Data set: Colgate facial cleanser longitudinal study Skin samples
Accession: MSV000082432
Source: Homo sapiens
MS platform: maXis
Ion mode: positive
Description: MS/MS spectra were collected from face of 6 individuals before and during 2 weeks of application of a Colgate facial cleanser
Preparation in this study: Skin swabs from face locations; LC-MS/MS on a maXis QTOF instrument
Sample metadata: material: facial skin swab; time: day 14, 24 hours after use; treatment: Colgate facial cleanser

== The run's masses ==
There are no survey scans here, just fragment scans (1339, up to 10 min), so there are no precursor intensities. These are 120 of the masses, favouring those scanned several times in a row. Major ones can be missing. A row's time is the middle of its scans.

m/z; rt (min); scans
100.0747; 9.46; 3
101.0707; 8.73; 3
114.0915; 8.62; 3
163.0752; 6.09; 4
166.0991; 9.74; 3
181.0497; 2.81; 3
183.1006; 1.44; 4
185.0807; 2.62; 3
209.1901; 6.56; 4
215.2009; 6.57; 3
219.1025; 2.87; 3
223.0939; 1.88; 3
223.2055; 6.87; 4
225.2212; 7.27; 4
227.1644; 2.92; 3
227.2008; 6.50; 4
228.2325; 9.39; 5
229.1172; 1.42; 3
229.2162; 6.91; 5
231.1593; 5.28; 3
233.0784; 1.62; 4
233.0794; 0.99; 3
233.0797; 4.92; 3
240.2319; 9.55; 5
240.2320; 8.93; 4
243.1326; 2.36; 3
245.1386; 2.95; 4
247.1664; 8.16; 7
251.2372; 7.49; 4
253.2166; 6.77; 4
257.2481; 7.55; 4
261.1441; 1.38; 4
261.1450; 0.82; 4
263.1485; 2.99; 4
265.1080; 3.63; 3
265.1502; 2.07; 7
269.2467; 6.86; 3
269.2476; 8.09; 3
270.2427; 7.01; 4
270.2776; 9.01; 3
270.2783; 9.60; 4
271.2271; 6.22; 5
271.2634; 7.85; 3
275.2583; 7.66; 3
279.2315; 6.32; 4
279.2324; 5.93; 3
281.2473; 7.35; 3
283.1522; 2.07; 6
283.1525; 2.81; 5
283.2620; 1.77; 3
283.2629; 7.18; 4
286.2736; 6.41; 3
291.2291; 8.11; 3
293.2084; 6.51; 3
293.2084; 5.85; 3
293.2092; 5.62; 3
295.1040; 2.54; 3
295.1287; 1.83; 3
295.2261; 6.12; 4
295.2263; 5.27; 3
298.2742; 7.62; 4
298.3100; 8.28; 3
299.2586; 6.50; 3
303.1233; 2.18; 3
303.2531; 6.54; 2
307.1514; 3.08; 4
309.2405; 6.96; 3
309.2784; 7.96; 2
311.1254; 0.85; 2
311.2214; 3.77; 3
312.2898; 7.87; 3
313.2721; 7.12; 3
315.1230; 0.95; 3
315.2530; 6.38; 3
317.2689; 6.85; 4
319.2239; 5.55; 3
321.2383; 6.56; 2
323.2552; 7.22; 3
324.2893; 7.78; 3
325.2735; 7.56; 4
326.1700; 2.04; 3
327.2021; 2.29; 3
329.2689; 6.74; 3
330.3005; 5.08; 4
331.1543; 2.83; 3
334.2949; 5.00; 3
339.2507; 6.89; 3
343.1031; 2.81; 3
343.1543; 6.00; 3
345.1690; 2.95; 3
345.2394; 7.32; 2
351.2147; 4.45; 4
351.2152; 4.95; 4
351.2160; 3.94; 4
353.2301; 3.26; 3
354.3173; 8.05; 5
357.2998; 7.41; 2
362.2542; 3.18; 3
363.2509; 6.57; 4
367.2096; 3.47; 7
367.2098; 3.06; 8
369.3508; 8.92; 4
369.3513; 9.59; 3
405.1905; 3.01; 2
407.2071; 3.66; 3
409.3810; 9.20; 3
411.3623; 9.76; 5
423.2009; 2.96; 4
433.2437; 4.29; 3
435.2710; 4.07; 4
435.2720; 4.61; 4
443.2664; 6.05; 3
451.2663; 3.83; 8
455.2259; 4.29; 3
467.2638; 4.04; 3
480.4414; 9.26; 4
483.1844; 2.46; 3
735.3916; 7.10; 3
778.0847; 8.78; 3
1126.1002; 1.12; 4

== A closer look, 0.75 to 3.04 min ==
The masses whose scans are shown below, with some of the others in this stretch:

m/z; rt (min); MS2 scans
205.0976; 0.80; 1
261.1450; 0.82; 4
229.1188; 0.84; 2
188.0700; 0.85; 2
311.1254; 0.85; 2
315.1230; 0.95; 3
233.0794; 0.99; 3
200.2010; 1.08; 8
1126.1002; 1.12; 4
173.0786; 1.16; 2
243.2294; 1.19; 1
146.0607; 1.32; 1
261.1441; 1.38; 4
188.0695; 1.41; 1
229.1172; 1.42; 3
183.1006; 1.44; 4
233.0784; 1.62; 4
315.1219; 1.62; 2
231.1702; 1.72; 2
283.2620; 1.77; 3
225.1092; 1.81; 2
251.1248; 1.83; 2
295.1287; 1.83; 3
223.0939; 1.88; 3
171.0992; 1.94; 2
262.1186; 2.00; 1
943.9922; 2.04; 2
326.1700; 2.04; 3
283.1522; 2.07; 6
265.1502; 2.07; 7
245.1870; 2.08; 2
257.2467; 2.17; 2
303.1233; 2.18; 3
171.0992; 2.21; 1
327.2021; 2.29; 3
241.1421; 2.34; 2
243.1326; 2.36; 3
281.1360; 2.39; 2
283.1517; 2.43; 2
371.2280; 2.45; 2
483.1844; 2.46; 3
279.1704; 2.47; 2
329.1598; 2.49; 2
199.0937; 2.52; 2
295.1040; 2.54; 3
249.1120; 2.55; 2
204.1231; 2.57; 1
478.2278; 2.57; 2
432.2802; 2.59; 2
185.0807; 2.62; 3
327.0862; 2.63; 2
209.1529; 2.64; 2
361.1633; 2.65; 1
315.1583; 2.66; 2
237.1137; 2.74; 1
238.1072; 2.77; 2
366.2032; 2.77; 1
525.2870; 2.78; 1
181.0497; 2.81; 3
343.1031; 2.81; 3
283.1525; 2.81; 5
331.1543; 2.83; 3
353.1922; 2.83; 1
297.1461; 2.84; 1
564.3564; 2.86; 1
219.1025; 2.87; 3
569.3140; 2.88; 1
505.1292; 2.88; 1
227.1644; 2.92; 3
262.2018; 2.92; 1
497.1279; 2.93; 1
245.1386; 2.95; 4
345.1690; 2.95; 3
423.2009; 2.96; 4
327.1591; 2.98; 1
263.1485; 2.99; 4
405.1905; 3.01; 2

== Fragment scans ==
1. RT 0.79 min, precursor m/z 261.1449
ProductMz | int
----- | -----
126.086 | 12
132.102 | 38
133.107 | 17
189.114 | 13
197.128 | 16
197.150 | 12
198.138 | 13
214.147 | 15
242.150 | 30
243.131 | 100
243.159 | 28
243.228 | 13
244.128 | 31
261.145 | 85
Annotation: Best ion formula, uncertain: C11H21N2O5+.

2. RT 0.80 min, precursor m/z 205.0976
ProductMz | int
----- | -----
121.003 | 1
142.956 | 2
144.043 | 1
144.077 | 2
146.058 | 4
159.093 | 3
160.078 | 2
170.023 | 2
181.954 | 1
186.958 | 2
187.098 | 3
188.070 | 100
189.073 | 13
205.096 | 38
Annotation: Tentatively Tryptophan, NC(Cc1c[nH]c2ccccc12)C(=O)O or a related isomer (C11H12N2O2, [M+H]+). A better scan would help confirm this.
Assigned peaks: m/z 205.096 precursor; m/z 188.070 C11H10NO2+ loss of NH3
Possible structures for C11H12N2O2 [M+H]+ (probability): 41% Tryptophan, NC(Cc1c[nH]c2ccccc12)C(=O)O; 9% 2-(1H-indol-3-ylmethylamino)acetic acid, O=C(O)CNCc1c[nH]c2ccccc12; 50% none of these

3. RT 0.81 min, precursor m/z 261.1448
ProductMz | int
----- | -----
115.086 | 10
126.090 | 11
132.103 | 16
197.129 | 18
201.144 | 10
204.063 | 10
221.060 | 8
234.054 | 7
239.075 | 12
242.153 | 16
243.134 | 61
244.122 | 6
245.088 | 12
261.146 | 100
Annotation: Tentatively gamma-Glutamylleucine, CC(C)CC(NC(=O)CCC(N)C(=O)O)C(=O)O or a related isomer (C11H20N2O5, [M+H]+).
Assigned peaks: m/z 261.146 precursor; m/z 243.134 C11H19N2O4+ loss of H2O; m/z 197.129 C10H17N2O2+ loss of CH2O2 + H2O; m/z 126.090 C7H12NO+; m/z 115.086 C5H11N2O+

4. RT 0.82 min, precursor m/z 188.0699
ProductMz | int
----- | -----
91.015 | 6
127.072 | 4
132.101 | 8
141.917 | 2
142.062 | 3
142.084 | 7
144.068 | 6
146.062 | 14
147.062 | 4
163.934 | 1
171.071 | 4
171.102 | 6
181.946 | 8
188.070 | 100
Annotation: Appears at about the same time as scan 2, and the two masses fit one molecule, C11H12N2O2, as [M+H]+ there and [M+H-NH3]+ here. So this ion is probably C11H10NO2+.

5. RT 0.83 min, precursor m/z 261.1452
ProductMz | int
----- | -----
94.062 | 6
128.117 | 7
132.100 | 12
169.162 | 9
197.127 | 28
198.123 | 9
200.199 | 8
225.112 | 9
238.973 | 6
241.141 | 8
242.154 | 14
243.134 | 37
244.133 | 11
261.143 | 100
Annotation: The ion is C11H21N2O5+. A better scan would help confirm this.

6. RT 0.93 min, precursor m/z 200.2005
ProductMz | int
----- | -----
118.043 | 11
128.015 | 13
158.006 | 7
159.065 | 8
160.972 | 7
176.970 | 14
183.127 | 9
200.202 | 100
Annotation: Best ion formula, uncertain: C12H26NO+.

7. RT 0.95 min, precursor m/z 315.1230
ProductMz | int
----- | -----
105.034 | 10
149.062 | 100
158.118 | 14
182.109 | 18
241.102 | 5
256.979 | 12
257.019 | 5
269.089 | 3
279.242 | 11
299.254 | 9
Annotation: Likely Diethylene glycol dibenzoate, O=C(OCCOCCOC(=O)c1ccccc1)c1ccccc1 (C18H18O5, [M+H]+). Some main peaks are unassigned, so the spectrum may be mixed.

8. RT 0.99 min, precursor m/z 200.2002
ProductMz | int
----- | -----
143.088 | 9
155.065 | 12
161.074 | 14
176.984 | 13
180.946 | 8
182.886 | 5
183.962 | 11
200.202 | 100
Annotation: Best ion formula, uncertain: C12H26NO+.

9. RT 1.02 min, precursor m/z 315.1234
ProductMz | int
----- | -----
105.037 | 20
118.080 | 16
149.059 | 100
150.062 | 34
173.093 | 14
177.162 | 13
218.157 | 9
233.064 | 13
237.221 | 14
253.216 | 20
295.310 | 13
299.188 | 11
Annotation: The ion is C18H19O5+. A better scan would help confirm this. Some main peaks are unassigned, so the spectrum may be mixed.

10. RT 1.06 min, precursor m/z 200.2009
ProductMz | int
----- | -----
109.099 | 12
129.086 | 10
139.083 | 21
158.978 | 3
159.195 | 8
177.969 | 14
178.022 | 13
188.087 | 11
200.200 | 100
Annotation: Best ion formula, uncertain: C12H26NO+.

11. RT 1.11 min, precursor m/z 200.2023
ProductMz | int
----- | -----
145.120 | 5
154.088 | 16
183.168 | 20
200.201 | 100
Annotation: Best ion formula, uncertain: C12H26NO+. A better scan would help confirm this.

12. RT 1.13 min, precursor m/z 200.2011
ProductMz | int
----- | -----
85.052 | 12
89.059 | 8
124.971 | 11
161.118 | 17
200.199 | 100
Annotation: Best ion formula, uncertain: C12H26NO+.

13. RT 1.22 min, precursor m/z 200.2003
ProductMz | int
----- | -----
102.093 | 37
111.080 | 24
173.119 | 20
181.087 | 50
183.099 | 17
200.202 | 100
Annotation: Best ion formula, uncertain: C12H26NO+.

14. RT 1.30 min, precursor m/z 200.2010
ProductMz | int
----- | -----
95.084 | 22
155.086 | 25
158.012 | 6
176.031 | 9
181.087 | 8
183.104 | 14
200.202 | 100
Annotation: Best ion formula, uncertain: C12H26NO+.

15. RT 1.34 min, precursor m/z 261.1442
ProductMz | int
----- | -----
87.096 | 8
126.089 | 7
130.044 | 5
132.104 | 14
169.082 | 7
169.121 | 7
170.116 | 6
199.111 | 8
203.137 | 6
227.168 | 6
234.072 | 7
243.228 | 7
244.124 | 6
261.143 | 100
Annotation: The ion is C11H21N2O5+. A better scan would help confirm this.

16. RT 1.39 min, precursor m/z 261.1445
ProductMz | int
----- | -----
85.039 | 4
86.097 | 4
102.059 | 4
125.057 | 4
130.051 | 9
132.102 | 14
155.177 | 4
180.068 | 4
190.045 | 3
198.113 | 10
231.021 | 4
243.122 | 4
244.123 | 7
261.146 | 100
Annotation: Tentatively gamma-Glutamylleucine, CC(C)CC(NC(=O)CCC(N)C(=O)O)C(=O)O or a related isomer (C11H20N2O5, [M+H]+).

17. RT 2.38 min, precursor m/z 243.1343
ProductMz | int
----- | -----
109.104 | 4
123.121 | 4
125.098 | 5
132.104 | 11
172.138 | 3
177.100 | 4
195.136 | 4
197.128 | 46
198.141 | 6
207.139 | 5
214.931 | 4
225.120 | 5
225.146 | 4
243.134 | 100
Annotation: Likely formula C11H18N2O4 ([M+H]+, ion C11H19N2O4+). Likely class: Carboxylic acids and derivatives.
Assigned peaks: m/z 243.134 precursor; m/z 197.128 C10H17N2O2+ loss of CH2O2
Possible structures for C11H18N2O4 [M+H]+ (probability): 32% Pyroglutamylleucine, CC(C)CC(NC(=O)C1CCC(=O)N1)C(=O)O; 15% PyroglutamylIsoleucine, CCC(C)C(NC(=O)C1CCC(=O)N1)C(=O)O; 53% none of these

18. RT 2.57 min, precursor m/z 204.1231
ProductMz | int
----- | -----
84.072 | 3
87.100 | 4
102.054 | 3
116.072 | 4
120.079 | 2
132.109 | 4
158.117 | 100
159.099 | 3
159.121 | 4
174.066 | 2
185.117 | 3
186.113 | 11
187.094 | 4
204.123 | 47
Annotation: The ion is C9H18NO4+. Likely class: Carboxylic acids and derivatives.
Assigned peaks: m/z 204.123 precursor; m/z 186.113 C9H16NO3+ loss of H2O; m/z 158.117 C8H16NO2+ loss of CH2O2

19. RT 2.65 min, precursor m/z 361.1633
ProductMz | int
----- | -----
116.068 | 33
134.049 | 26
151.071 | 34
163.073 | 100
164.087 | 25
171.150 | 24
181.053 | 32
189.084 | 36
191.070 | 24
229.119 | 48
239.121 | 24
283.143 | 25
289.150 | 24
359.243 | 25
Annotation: The ion is C20H25O6+. A better scan would help confirm this. Some main peaks are unassigned, so the spectrum may be mixed.

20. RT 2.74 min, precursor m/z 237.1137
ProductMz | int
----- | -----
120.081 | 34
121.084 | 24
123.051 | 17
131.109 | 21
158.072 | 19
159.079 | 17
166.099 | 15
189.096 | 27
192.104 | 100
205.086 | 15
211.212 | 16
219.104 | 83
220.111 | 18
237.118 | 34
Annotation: Precursor loses H2O to 219.104. Fragments with one fitting formula: 120.081 C8H10N+.

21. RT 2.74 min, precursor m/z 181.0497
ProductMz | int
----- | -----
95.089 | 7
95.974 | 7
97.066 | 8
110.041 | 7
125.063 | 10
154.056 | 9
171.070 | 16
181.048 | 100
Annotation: The ion is C9H9O4+. A better scan would help confirm this.

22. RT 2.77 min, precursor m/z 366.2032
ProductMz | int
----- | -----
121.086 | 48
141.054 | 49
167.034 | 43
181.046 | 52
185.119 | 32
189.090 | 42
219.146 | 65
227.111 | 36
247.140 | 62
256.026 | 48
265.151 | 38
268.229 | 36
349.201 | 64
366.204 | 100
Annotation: Best ion formula, uncertain: C18H28N3O5+. A better scan would help confirm this.
Assigned peaks: m/z 366.204 precursor; m/z 189.090 C12H13O2+; m/z 167.034 C8H7O4+; m/z 141.054 C7H9O3+; m/z 121.086 C5H13O3+
Possible structures for C18H27N3O5 [M+H]+ (probability): 9% Ser-Leu-Phe, CC(C)CC(NC(=O)C(N)CO)C(=O)NC(Cc1ccccc1)C(=O)O; 7% Leu-Ser-Phe, CC(C)CC(N)C(=O)NC(CO)C(=O)NC(Cc1ccccc1)C(=O)O; 5% Ser-Ile-Phe, CCC(C)C(NC(=O)C(N)CO)C(=O)NC(Cc1ccccc1)C(=O)O; 3% Thr-Val-Phe, CC(C)C(NC(=O)C(N)C(C)O)C(=O)NC(Cc1ccccc1)C(=O)O; 76% none of these

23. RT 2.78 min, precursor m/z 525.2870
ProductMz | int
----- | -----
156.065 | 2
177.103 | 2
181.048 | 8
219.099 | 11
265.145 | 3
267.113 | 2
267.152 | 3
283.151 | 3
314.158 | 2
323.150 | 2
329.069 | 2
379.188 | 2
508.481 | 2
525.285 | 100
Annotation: Likely undecaethylene glycol, OCCOCCOCCOCCOCCOCCOCCOCCOCCOCCOCCO (C22H46O12, [M+Na]+). Likely class: Organooxygen compounds. Another ion of the same compound would help confirm this.
Assigned peaks: m/z 525.285 precursor; m/z 329.069 C8H18NaO12+; m/z 265.145 C15H21O4+

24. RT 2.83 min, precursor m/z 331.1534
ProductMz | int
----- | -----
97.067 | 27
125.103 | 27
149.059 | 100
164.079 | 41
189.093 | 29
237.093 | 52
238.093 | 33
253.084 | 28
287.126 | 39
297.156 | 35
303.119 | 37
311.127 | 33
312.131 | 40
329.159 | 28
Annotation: Likely formula C19H22O5 ([M+H]+, ion C19H23O5+). Some main peaks are unassigned, so the spectrum may be mixed.

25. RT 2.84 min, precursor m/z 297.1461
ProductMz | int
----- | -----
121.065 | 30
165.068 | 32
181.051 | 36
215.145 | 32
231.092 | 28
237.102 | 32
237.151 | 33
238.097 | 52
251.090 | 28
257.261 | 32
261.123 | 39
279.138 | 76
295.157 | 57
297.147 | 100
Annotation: Precursor loses 2 H2O to 261.123.

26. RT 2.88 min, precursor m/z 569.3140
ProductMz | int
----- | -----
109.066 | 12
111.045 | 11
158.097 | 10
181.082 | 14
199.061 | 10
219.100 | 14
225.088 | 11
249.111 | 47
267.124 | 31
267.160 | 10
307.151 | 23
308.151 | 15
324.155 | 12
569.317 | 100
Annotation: [M+Na]+ of C24H50O13; best candidate, uncertain: dodecaethylene glycol, OCCOCCOCCOCCOCCOCCOCCOCCOCCOCCOCCOCCO. Another ion of the same compound would help confirm this.
Assigned peaks: m/z 569.317 precursor; m/z 267.160 C15H23O4+; m/z 267.124 C14H19O5+; m/z 199.061 C9H11O5+; m/z 111.045 C6H7O2+

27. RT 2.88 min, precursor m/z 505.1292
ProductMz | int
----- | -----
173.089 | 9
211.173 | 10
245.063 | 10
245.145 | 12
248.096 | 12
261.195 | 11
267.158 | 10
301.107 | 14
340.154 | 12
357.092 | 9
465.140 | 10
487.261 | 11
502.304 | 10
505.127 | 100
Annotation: Best ion formula, uncertain: C22H26NaO12+. A better scan would help confirm this.

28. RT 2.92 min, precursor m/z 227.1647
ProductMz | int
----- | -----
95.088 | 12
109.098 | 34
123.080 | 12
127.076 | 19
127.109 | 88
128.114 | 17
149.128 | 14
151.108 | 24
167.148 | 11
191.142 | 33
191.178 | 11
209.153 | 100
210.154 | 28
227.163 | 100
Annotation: Likely formula C13H22O3 ([M+H]+, ion C13H23O3+).

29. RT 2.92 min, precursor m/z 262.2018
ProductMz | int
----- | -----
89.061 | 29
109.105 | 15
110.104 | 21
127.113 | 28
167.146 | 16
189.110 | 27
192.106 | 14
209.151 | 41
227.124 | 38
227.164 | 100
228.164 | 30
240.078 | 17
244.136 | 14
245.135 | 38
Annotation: Best ion formula, uncertain: C13H28NO4+. Some main peaks are unassigned, so the spectrum may be mixed.

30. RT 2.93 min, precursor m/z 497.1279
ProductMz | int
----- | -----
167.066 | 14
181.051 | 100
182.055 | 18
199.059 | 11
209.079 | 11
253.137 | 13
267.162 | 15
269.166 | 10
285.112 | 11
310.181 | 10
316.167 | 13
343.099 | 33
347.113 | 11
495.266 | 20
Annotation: Tentatively COc1cc(C(=O)OCC2OC(Oc3cc(C(=O)O)ccc3O)C(O)C(O)C2O)cc(OC)c1O or a related isomer (C22H24O13, [M+H]+). Likely class: Tannins. A better scan would help confirm this.
Assigned peaks: m/z 347.113 C18H19O7+; m/z 343.099 C15H19O9+; m/z 285.112 C17H17O4+; m/z 199.059 C9H11O5+; m/z 181.051 C9H9O4+

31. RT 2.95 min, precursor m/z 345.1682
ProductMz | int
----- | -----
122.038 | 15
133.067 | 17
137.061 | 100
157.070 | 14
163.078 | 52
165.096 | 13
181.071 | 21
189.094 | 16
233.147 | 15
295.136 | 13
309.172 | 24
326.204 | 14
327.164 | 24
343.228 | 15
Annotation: The ion is C20H25O5+. Some main peaks are unassigned, so the spectrum may be mixed.

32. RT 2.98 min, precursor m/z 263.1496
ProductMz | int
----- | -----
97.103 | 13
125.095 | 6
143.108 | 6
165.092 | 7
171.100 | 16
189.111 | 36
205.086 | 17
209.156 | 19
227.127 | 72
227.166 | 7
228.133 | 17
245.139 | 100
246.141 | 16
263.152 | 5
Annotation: Likely formula C12H22O6 ([M+H]+, ion C12H23O6+). Likely class: Hydroxy acids and derivatives.
Assigned peaks: m/z 245.139 C12H21O5+ loss of H2O; m/z 227.127 C12H19O4+ loss of 2 H2O; m/z 189.111 C9H17O4+ loss of C3H6O2; m/z 171.100 C9H15O3+ loss of C3H8O3; m/z 165.092 C10H13O2+; m/z 143.108 C8H15O2+; m/z 125.095 C8H13O+

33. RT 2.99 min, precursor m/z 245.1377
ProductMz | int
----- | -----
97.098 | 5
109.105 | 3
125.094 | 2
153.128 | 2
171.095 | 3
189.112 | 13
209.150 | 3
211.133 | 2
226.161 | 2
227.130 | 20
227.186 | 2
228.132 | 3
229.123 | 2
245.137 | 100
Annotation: Elutes with scan 32, and together they fit one molecule, C12H22O6, as [M+H]+ there and [M+H-H2O]+ here. So this ion is probably C12H21O5+.

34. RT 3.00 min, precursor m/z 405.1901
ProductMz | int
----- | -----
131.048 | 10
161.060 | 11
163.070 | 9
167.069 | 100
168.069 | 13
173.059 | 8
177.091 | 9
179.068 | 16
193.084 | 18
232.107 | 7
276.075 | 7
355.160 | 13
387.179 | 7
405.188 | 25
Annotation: Likely formula C22H28O7 ([M+H]+, ion C22H29O7+).
Assigned peaks: m/z 405.188 precursor; m/z 387.179 C22H27O6+ loss of H2O; m/z 177.091 C11H13O2+; m/z 173.059 C11H9O2+; m/z 167.069 C9H11O3+; m/z 161.060 C10H9O2+; m/z 131.048 C9H7O+
Possible structures for C22H28O7 [M+H]+ (probability): 29% COc1cc(CCC(=O)CC(O)CCc2cc(OC)c(O)c(OC)c2)ccc1O; 71% none of these

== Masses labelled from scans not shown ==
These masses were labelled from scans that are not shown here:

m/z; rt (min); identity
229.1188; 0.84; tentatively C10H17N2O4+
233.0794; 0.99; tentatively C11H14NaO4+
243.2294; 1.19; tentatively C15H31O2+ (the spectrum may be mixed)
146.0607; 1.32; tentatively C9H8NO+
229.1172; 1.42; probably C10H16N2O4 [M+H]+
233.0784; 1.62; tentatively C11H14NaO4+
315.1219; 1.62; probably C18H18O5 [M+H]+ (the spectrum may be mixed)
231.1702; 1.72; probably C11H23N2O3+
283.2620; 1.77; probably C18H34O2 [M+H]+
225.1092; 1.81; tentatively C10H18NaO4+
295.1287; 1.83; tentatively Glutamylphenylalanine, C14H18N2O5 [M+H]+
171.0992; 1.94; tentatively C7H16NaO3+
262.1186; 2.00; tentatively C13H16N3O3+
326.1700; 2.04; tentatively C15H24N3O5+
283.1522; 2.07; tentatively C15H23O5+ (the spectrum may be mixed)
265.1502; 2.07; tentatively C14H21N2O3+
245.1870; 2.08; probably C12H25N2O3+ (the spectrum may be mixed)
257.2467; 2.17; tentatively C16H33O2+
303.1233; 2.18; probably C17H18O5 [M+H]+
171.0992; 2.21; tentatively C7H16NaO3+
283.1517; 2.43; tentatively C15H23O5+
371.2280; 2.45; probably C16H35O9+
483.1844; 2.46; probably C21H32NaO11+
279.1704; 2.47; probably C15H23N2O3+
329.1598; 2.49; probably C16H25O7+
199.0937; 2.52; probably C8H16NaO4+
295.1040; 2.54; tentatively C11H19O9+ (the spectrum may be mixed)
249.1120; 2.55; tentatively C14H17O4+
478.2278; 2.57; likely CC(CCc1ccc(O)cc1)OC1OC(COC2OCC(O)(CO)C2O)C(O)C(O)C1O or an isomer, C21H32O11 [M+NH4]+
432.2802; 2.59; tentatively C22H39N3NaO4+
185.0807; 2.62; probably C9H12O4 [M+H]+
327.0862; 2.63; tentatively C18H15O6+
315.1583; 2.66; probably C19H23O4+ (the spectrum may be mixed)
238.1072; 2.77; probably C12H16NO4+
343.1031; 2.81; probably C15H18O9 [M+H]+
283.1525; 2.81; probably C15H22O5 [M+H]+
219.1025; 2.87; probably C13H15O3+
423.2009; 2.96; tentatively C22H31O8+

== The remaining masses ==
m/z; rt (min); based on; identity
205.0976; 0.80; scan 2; tentatively Tryptophan or an isomer, C11H12N2O2 [M+H]+
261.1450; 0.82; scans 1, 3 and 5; tentatively gamma-Glutamylleucine or an isomer, C11H20N2O5 [M+H]+
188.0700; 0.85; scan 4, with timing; probably [M+H-NH3]+ of the molecule that gives 205.0976 (tentatively Tryptophan or an isomer)
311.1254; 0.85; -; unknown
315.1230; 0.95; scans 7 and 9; likely Diethylene glycol dibenzoate, C18H18O5 [M+H]+ (the spectrum may be mixed), usually a lab contaminant
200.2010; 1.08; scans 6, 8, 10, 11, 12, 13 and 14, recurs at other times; tentatively C12H26NO+ (perhaps background, or a peak's tail)
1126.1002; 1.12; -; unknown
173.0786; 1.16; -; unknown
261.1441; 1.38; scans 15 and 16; tentatively gamma-Glutamylleucine or an isomer, C11H20N2O5 [M+H]+
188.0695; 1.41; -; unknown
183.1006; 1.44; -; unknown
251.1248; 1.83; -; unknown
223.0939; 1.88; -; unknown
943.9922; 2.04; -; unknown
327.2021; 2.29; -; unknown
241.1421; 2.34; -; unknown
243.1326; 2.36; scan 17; probably C11H18N2O4 [M+H]+
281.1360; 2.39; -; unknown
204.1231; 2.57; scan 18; C9H18NO4+
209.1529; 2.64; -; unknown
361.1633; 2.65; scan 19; probably C20H25O6+ (the spectrum may be mixed)
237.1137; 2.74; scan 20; unknown
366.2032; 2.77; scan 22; tentatively C18H28N3O5+
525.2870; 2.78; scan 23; likely undecaethylene glycol, C22H46O12 [M+Na]+, usually a lab contaminant
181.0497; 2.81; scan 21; probably C9H9O4+
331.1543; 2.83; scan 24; probably C19H22O5 [M+H]+ (the spectrum may be mixed)
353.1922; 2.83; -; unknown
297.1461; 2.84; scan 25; unknown
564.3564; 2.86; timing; probably [M+NH4]+ of the molecule that gives 569.3140 (tentatively dodecaethylene glycol), usually a lab contaminant
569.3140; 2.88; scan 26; tentatively dodecaethylene glycol, C24H50O13 [M+Na]+, usually a lab contaminant
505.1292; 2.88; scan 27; tentatively C22H26NaO12+
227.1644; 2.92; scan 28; probably C13H22O3 [M+H]+
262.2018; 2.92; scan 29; tentatively C13H28NO4+ (the spectrum may be mixed)
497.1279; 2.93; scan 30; tentatively COc1cc(C(=O)OCC2OC(Oc3cc(C(=O)O)ccc3O)C(O)C(O)C2O)cc(OC)c1O or an isomer, C22H24O13 [M+H]+
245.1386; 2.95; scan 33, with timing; probably [M+H-H2O]+ of the molecule that gives 263.1485 (C12H22O6)
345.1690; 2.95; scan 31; probably C20H25O5+ (the spectrum may be mixed)
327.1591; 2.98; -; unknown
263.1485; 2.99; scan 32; probably C12H22O6 [M+H]+
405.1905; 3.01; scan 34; probably C22H28O7 [M+H]+

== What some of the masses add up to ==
- At 0.80 min, 2 masses probably come from one molecule, tentatively Tryptophan or an isomer (C11H12N2O2): 205.0976 [M+H]+ and 188.0700 [M+H-NH3]+.
- At 2.88 min, 2 masses probably come from one molecule, tentatively dodecaethylene glycol (C24H50O13), usually a lab contaminant: 569.3140 [M+Na]+ and 564.3564 [M+NH4]+.
- At 2.99 min, 2 masses probably come from one molecule, C12H22O6: 263.1485 [M+H]+ and 245.1386 [M+H-H2O]+.